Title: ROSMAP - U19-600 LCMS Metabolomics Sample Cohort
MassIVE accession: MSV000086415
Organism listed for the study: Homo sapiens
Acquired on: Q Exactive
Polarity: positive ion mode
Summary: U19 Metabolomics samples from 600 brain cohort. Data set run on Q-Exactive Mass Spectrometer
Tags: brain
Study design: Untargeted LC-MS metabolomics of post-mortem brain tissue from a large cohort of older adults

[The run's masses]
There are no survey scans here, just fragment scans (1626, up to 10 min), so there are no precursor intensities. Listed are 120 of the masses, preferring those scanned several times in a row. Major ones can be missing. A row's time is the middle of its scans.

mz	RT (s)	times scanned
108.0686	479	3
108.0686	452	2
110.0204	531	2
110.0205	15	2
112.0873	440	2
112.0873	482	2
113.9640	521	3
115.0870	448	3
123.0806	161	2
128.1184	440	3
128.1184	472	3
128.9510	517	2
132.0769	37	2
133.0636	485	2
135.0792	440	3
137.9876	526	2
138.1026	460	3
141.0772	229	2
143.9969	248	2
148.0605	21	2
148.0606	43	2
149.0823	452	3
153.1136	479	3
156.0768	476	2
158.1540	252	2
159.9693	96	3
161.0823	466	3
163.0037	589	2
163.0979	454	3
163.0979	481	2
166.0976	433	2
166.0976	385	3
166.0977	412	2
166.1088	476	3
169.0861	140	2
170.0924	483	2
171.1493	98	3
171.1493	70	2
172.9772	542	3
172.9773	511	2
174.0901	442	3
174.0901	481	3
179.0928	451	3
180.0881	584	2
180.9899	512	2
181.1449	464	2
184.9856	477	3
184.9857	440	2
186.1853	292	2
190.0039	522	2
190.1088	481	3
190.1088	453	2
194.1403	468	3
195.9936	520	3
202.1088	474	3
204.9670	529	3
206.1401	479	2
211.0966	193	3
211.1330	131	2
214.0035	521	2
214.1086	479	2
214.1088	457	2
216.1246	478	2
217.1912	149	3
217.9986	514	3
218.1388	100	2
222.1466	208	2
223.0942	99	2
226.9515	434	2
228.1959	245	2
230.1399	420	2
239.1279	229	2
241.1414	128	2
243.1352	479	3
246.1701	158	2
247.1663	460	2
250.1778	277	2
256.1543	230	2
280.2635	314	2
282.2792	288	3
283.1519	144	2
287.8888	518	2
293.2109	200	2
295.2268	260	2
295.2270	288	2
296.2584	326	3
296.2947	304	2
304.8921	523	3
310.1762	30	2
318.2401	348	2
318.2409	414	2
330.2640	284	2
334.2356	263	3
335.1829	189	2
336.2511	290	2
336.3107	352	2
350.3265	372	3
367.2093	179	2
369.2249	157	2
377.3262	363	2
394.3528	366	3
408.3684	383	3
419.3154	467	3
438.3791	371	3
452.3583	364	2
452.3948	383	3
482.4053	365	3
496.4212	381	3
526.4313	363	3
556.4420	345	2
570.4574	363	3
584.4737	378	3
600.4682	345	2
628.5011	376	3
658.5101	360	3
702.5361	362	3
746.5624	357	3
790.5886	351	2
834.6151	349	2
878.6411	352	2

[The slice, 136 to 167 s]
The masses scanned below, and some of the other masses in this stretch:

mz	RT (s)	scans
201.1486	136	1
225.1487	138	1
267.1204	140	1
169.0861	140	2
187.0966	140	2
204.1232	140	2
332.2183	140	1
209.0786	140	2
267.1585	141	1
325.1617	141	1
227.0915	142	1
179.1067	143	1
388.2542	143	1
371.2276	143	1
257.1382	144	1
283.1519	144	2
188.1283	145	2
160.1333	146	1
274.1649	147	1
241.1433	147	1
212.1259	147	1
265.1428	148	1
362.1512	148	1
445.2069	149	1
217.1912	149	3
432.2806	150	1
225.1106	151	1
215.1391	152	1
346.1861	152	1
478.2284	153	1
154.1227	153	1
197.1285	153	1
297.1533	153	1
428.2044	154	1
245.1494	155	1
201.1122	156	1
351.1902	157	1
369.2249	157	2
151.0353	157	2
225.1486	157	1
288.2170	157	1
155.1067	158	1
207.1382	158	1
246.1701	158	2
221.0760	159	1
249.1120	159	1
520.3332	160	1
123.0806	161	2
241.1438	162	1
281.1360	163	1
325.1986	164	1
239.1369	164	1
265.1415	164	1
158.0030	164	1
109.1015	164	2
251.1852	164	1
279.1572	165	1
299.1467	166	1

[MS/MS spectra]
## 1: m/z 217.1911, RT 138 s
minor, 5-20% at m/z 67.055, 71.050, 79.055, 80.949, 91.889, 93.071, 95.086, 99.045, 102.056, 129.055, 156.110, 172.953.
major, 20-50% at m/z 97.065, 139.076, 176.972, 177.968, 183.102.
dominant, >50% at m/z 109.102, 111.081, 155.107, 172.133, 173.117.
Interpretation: Best ion formula, uncertain: C11H25N2O2+. (p = 0.50).
Fragment ions: 67.055 C5H7+; 71.050 C4H7O+; 79.055 C6H7+; 93.071 C7H9+; 95.086 C7H11+; 97.065 C6H9O+; 99.045 C5H7O2+; 102.056 C4H8NO2+; 109.102 C8H13+; 111.081 C7H11O+; 172.133 C9H18NO2+ loss of C2H7N

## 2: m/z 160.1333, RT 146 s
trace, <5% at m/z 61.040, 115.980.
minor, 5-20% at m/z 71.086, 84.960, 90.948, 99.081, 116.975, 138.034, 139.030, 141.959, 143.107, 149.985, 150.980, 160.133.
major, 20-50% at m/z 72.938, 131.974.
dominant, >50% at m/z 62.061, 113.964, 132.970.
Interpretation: The ion is C8H18NO2+. Some main peaks are unassigned, so the spectrum may be mixed.

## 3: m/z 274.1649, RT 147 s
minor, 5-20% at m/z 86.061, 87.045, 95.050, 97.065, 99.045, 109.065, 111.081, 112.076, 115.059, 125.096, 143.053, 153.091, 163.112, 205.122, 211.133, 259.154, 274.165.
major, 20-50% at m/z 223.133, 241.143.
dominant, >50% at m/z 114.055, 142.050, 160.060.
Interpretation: Likely formula C13H23NO5 ([M+H]+, ion C13H24NO5+). (p = 0.83). Class: Carboxylic acids and derivatives.
Fragment ions: 86.061 C4H8NO+; 87.045 C4H7O2+; 95.050 C6H7O+; 97.065 C6H9O+; 99.045 C5H7O2+; 109.065 C7H9O+; 111.081 C7H11O+; 112.076 C6H10NO+; 114.055 C5H8NO2+; 125.096 C8H13O+; 142.050 C6H8NO3+; 153.091 C9H13O2+; 160.060 C6H10NO4+; 163.112 C11H15O+; 211.133 C12H19O3+ loss of CH5NO2; 274.165 C13H24NO5+ precursor

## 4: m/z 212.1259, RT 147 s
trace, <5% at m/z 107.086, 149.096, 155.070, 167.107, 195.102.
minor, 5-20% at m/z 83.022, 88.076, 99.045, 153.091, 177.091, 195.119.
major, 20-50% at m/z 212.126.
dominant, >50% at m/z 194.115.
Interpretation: Candidate ion formulas, none certain: C9H19NNaO3+, score 0.35. Neutral losses: H2O to 194.115. Fragments with one fitting formula: 88.076 C4H10NO+.

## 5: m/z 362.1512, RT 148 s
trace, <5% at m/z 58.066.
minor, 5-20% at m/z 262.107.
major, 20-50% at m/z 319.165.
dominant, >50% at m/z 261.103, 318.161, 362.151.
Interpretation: Best structure, with high confidence: Levofloxacin, CC1COc2c(N3CCN(C)CC3)c(F)cc3c(=O)c(C(=O)O)cn1c23 (C18H20FN3O4, [M+H]+).

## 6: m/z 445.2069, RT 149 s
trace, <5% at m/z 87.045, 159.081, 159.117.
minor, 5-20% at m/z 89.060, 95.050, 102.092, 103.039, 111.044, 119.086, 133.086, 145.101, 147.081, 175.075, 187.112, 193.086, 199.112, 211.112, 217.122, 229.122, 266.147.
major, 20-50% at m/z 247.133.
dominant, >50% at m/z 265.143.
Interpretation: Tentatively dihydrophaseic acid 4-O-glucoside, CC(C=CC1(O)C2(C)COC1(C)CC(OC1OC(CO)C(O)C(O)C1O)C2)=CC(=O)O or a related isomer (C21H32O10, [M+H]+). (p = 0.68). Class: Prenol lipids.
Fragment ions: 87.045 C4H7O2+; 89.060 C4H9O2+; 95.050 C6H7O+; 103.039 C4H7O3+; 111.044 C6H7O2+; 119.086 C9H11+; 133.086 C6H13O3+; 145.101 C11H13+; 147.081 C10H11O+; 159.081 C11H11O+; 159.117 C12H15+; 175.075 C11H11O2+; 187.112 C13H15O+; 193.086 C11H13O3+; 199.112 C14H15O+; 211.112 C15H15O+; 217.122 C14H17O2+; 247.133 C15H19O3+; 265.143 C15H21O4+

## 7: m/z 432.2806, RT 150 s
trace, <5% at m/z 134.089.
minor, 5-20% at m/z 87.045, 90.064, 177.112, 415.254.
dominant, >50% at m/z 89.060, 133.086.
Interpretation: Likely Nonaethylene glycol, OCCOCCOCCOCCOCCOCCOCCOCCOCCO (C18H38O10, [M+NH4]+). (p = 0.88). Class: Organooxygen compounds.
Possible structures for C18H38O10 [M+NH4]+ (probability): Nonaethylene glycol, OCCOCCOCCOCCOCCOCCOCCOCCOCCO: 0.88; something else: 0.12
Fragment ions: 87.045 C4H7O2+; 89.060 C4H9O2+; 133.086 C6H13O3+; 177.112 C8H17O4+

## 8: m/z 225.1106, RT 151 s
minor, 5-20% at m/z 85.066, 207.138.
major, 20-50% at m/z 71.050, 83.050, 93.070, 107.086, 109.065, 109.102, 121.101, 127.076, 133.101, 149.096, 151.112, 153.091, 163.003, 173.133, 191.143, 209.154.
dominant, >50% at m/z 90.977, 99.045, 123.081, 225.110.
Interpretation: Best ion formula, uncertain: C10H18NaO4+. The call may need more than this one scan. (p = 0.53).
Fragment ions: 71.050 C4H7O+; 83.050 C5H7O+; 85.066 C5H9O+; 93.070 C7H9+; 99.045 C5H7O2+; 107.086 C8H11+; 109.065 C7H9O+; 109.102 C8H13+; 121.101 C9H13+; 123.081 C8H11O+; 127.076 C7H11O2+ loss of C3H7NaO2; 133.101 C10H13+; 149.096 C10H13O+; 151.112 C10H15O+; 153.091 C9H13O2+; 225.110 C10H18NaO4+ precursor

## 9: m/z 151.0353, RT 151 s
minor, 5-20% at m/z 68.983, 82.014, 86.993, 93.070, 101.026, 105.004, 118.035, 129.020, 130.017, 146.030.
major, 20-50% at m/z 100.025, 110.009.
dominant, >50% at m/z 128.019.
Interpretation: Probably not a sample metabolite as such: magnesium adduct ion, MgC5H7N2O2+. (p = 0.79)

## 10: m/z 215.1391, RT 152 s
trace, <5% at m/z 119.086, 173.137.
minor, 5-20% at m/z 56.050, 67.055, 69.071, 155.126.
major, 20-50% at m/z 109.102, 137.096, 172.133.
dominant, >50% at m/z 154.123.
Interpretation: Likely Dethiobiotin, CC1NC(=O)NC1CCCCCC(=O)O (C10H18N2O3, [M+H]+). (p = 0.78).
Possible structures for C10H18N2O3 [M+H]+ (probability): Dethiobiotin, CC1NC(=O)NC1CCCCCC(=O)O: 0.78; something else: 0.22
Fragment ions: 56.050 C3H6N+; 67.055 C5H7+; 69.071 C5H9+; 109.102 C8H13+; 119.086 C9H11+; 137.096 C9H13O+ loss of CH6N2O2; 154.123 C9H16NO+ loss of CH3NO2; 172.133 C9H18NO2+ loss of HNCO

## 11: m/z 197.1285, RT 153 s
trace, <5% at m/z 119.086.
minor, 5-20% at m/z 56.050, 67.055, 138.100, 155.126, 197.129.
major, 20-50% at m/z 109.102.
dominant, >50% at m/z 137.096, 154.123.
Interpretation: Appears at about the same time as scan 10, and the two masses fit one molecule, C10H18N2O3, as [M+H]+ there and [M+H-H2O]+ here. The ion is then C10H17N2O2+.
Fragment ions: 56.050 C3H6N+; 67.055 C5H7+; 109.102 C8H13+ loss of C2H4N2O2; 119.086 C9H11+ loss of CH6N2O2; 137.096 C9H13O+ loss of CH4N2O; 154.123 C9H16NO+ loss of HNCO; 197.129 C10H17N2O2+ precursor

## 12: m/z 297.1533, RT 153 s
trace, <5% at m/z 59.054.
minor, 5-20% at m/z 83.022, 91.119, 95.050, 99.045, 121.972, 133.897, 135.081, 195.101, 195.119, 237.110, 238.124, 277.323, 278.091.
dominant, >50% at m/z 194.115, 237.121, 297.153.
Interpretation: Fragments with one fitting formula: 135.081 C9H11O+, 99.045 C5H7O2+, 95.050 C6H7O+.

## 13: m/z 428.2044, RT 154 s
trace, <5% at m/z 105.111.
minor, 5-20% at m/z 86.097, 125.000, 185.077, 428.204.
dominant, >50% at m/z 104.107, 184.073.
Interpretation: Probably LPC 9:1;O2, C17H34NO9P, as [M+H]+. (p = 0.77).
Fragment ions: 86.097 C5H12N+; 104.107 C5H14NO+; 125.000 C2H6O4P+; 184.073 C5H15NO4P+; 428.204 C17H35NO9P+ precursor

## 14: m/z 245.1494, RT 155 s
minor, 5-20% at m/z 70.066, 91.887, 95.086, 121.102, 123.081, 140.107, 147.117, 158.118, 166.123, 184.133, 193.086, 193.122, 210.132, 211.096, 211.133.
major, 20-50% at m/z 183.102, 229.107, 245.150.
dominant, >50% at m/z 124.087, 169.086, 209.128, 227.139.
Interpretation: Neutral losses: H2O to 227.139, 2 H2O to 209.128. Fragments with one fitting formula: 166.123 C10H16NO+, 158.118 C8H16NO2+, 147.117 C11H15+, 140.107 C8H14NO+, 124.087 C6H10N3+, 123.081 C8H11O+, 95.086 C7H11+.

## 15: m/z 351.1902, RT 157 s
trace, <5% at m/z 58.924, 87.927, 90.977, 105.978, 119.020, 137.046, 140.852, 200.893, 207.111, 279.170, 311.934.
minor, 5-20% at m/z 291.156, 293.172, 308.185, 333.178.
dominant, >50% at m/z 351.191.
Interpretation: Neutral losses: HNCO to 308.185. Fragments with one fitting formula: 137.046 C5H5N4O+.

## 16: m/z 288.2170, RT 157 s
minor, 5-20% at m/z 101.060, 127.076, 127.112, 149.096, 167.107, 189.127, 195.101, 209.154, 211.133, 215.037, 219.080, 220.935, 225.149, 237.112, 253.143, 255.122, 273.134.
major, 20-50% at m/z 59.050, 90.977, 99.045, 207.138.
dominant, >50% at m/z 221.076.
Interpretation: Likely formula C15H26O4 ([M+NH4]+, ion C15H30NO4+). (p = 0.80).
Fragment ions: 59.050 C3H7O+; 99.045 C5H7O2+; 101.060 C5H9O2+; 127.076 C7H11O2+; 127.112 C8H15O+; 149.096 C10H13O+; 189.127 C13H17O+; 207.138 C13H19O2+; 209.154 C13H21O2+; 211.133 C12H19O3+; 225.149 C13H21O3+

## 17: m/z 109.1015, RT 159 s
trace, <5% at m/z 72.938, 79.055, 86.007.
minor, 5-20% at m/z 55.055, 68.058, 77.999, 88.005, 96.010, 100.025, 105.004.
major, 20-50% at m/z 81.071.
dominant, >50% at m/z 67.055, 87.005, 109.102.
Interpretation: The ion is C8H13+. Possibly formed in the source. (p = 0.97).
Fragment ions: 55.055 C4H7+ loss of C4H6; 67.055 C5H7+ loss of C3H6; 79.055 C6H7+ loss of C2H6; 81.071 C6H9+ loss of C2H4; 109.102 C8H13+ precursor

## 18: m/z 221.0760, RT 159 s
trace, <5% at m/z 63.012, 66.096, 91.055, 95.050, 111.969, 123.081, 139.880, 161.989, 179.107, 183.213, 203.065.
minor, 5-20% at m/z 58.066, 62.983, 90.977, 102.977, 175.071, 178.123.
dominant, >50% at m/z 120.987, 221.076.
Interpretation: Best ion formula, uncertain: C6H10N6NaO2+. This ion alone may not settle the call.

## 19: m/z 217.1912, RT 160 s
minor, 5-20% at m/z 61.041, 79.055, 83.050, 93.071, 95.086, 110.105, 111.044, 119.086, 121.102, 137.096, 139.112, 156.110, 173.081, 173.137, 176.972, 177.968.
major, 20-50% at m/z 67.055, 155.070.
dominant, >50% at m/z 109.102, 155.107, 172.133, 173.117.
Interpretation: Best ion formula, uncertain: C11H25N2O2+. This ion alone may not settle the call. (p = 0.70).
Fragment ions: 67.055 C5H7+; 79.055 C6H7+; 83.050 C5H7O+; 93.071 C7H9+; 95.086 C7H11+; 109.102 C8H13+; 111.044 C6H7O2+; 119.086 C9H11+; 121.102 C9H13+; 139.112 C9H15O+; 172.133 C9H18NO2+ loss of C2H7N

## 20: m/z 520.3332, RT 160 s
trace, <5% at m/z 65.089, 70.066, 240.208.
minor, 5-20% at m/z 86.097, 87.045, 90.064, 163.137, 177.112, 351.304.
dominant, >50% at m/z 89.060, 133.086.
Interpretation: The ion is C22H50NO12+. (p = 0.98). Class: Organooxygen compounds.
Fragment ions: 87.045 C4H7O2+; 89.060 C4H9O2+; 133.086 C6H13O3+; 177.112 C8H17O4+

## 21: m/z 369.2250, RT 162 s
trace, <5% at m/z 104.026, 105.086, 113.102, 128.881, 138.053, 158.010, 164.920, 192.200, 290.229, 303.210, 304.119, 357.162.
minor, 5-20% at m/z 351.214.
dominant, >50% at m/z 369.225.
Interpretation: Best ion formula, uncertain: C18H34NaO6+. A better scan would help confirm this.

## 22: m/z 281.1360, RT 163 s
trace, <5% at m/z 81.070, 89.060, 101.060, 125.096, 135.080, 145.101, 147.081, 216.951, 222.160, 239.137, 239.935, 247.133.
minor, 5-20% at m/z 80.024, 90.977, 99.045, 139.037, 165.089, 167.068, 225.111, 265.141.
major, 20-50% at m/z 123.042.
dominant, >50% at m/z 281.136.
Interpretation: The ion is C13H22NaO5+. This ion alone may not settle the call. (p = 0.91).
Fragment ions: 81.070 C6H9+; 89.060 C4H9O2+; 99.045 C5H7O2+; 101.060 C5H9O2+; 123.042 C5H8NaO2+; 125.096 C8H13O+; 135.080 C9H11O+; 139.037 C5H8NaO3+; 145.101 C11H13+; 147.081 C10H11O+; 165.089 C8H14NaO2+; 167.068 C7H12NaO3+; 225.111 C10H18NaO4+ loss of C3H4O; 281.136 C13H22NaO5+ precursor

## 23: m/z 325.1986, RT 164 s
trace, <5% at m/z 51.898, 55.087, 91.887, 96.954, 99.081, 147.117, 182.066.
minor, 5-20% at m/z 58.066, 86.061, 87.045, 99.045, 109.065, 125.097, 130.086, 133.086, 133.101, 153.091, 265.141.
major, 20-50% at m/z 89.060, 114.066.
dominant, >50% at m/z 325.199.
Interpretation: Best ion formula, uncertain: C16H30NaO5+. This ion alone may not settle the call. (p = 0.71).
Fragment ions: 87.045 C4H7O2+; 89.060 C4H9O2+; 99.045 C5H7O2+; 99.081 C6H11O+; 109.065 C7H9O+; 125.097 C8H13O+; 133.086 C6H13O3+; 133.101 C10H13+; 147.117 C11H15+; 153.091 C9H13O2+; 265.141 C13H22NaO4+ loss of C3H8O; 325.199 C16H30NaO5+ precursor

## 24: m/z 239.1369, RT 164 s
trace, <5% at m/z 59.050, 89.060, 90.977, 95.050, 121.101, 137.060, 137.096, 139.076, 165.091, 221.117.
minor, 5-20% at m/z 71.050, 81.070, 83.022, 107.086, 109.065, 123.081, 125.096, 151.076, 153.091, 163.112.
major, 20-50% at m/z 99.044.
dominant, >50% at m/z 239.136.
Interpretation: Best ion formula, uncertain: C10H20N2NaO3+. This ion alone may not settle the call. (p = 0.84).
Fragment ions: 59.050 C3H7O+; 71.050 C4H7O+; 81.070 C6H9+; 89.060 C4H9O2+; 95.050 C6H7O+; 99.044 C5H7O2+; 107.086 C8H11+; 109.065 C7H9O+; 121.101 C9H13+; 123.081 C8H11O+; 125.096 C8H13O+; 137.060 C8H9O2+; 137.096 C9H13O+; 139.076 C8H11O2+; 151.076 C9H11O2+; 153.091 C9H13O2+; 165.091 C10H13O2+; 239.136 C10H20N2NaO3+ precursor

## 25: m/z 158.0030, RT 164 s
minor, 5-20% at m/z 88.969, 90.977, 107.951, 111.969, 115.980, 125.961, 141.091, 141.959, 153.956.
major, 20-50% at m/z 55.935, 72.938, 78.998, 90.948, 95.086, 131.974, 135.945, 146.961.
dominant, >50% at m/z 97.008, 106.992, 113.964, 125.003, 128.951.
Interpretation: Probably not a sample metabolite as such: iron adduct ion, FeC5H10O2+. (p = 0.97)

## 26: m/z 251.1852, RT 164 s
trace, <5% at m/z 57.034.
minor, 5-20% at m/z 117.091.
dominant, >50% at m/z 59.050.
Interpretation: [M+H]+ of C12H26O5; best candidate, uncertain: Tetrapropylene glycol, CC(O)COC(C)COC(C)COC(C)CO. (p = 0.52). Class: Organooxygen compounds.
Possible structures for C12H26O5 [M+H]+ (probability): Tetrapropylene glycol, CC(O)COC(C)COC(C)COC(C)CO: 0.52; CC(O)COCC(C)OC(C)COCC(C)O: 0.07; 1-[2-[2-(2-hydroxypropoxy)propoxy]propoxy]propan-2-ol, CC(O)COCC(C)OCC(C)OCC(C)O: 0.06; 3-[3-[3-(3-hydroxypropoxy)propoxy]propoxy]propan-1-ol, OCCCOCCCOCCCOCCCO: 0.04; something else: 0.31
Fragment ions: 57.034 C3H5O+; 59.050 C3H7O+; 117.091 C6H13O2+

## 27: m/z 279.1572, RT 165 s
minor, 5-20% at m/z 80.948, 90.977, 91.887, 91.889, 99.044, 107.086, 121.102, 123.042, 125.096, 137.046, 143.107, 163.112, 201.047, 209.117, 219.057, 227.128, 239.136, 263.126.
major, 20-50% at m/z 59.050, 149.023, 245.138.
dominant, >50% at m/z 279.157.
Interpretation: Fragments with one fitting formula: 163.112 C11H15O+, 149.023 C8H5O3+, 137.046 C5H5N4O+, 125.096 C8H13O+, 121.102 C9H13+, 107.086 C8H11+, 99.044 C5H7O2+.

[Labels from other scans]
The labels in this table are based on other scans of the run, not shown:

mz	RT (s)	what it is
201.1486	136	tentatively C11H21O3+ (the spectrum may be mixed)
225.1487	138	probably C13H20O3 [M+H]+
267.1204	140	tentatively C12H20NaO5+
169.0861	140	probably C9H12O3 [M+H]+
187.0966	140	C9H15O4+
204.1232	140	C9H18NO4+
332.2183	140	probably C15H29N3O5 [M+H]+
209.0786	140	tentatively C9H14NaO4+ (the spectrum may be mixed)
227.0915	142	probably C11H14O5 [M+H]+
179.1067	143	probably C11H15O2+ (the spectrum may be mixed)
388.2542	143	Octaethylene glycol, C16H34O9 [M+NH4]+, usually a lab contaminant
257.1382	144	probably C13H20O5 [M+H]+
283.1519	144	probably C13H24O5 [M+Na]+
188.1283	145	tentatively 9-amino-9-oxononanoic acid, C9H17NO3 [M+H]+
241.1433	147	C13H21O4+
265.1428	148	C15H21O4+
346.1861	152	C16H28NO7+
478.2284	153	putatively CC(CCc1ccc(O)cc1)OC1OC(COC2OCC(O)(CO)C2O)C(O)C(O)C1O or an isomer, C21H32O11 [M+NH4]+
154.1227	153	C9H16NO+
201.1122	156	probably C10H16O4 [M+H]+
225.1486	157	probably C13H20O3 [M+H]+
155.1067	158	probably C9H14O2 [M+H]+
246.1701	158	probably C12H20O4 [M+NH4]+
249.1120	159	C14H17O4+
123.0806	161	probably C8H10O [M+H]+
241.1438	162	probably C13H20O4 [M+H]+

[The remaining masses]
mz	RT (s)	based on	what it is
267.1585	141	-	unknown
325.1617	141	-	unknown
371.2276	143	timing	probably [M+H]+ of the molecule that gives 388.2542 (Octaethylene glycol), usually a lab contaminant
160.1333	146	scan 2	probably C8H18NO2+ (the spectrum may be mixed)
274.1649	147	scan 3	probably C13H23NO5 [M+H]+
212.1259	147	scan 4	unknown
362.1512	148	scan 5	likely Levofloxacin, C18H20FN3O4 [M+H]+
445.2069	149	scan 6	tentatively dihydrophaseic acid 4-O-glucoside or an isomer, C21H32O10 [M+H]+
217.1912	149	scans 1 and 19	tentatively C11H25N2O2+
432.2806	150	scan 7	likely Nonaethylene glycol, C18H38O10 [M+NH4]+, usually a lab contaminant
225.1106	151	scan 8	tentatively C10H18NaO4+
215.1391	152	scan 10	likely Dethiobiotin, C10H18N2O3 [M+H]+
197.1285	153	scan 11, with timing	probably [M+H-H2O]+ of the molecule that gives 215.1391 (likely Dethiobiotin)
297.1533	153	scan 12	unknown
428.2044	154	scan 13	likely LPC 9:1;O2, C17H34NO9P [M+H]+
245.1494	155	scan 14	unknown
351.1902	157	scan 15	unknown
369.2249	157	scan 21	tentatively C18H34NaO6+
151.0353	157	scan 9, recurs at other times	probably a magnesium adduct ion (perhaps background, or a peak's tail)
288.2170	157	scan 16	probably C15H26O4 [M+NH4]+
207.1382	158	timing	probably [M+H-H2O]+ of the molecule that gives 225.1486 (C13H20O3)
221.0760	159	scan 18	tentatively C6H10N6NaO2+
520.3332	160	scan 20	C22H50NO12+
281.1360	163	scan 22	probably C13H22NaO5+
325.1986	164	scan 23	tentatively C16H30NaO5+
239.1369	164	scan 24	tentatively C10H20N2NaO3+
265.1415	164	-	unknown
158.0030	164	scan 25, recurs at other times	probably an iron adduct ion (perhaps background, or a peak's tail)
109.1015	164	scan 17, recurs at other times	probably C8H13+ (perhaps background, or a peak's tail)
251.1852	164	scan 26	tentatively Tetrapropylene glycol, C12H26O5 [M+H]+, usually a lab contaminant
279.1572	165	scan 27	unknown
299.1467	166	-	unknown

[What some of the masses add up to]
- At 143 s, 2 masses probably come from one molecule, Octaethylene glycol (C16H34O9), usually a lab contaminant: 388.2542 [M+NH4]+ and 371.2276 [M+H]+.
- At 152 s, 2 masses probably come from one molecule, likely Dethiobiotin (C10H18N2O3): 215.1391 [M+H]+ and 197.1285 [M+H-H2O]+.
- At 157 s, 2 masses probably come from one molecule, C13H20O3: 225.1486 [M+H]+ and 207.1382 [M+H-H2O]+.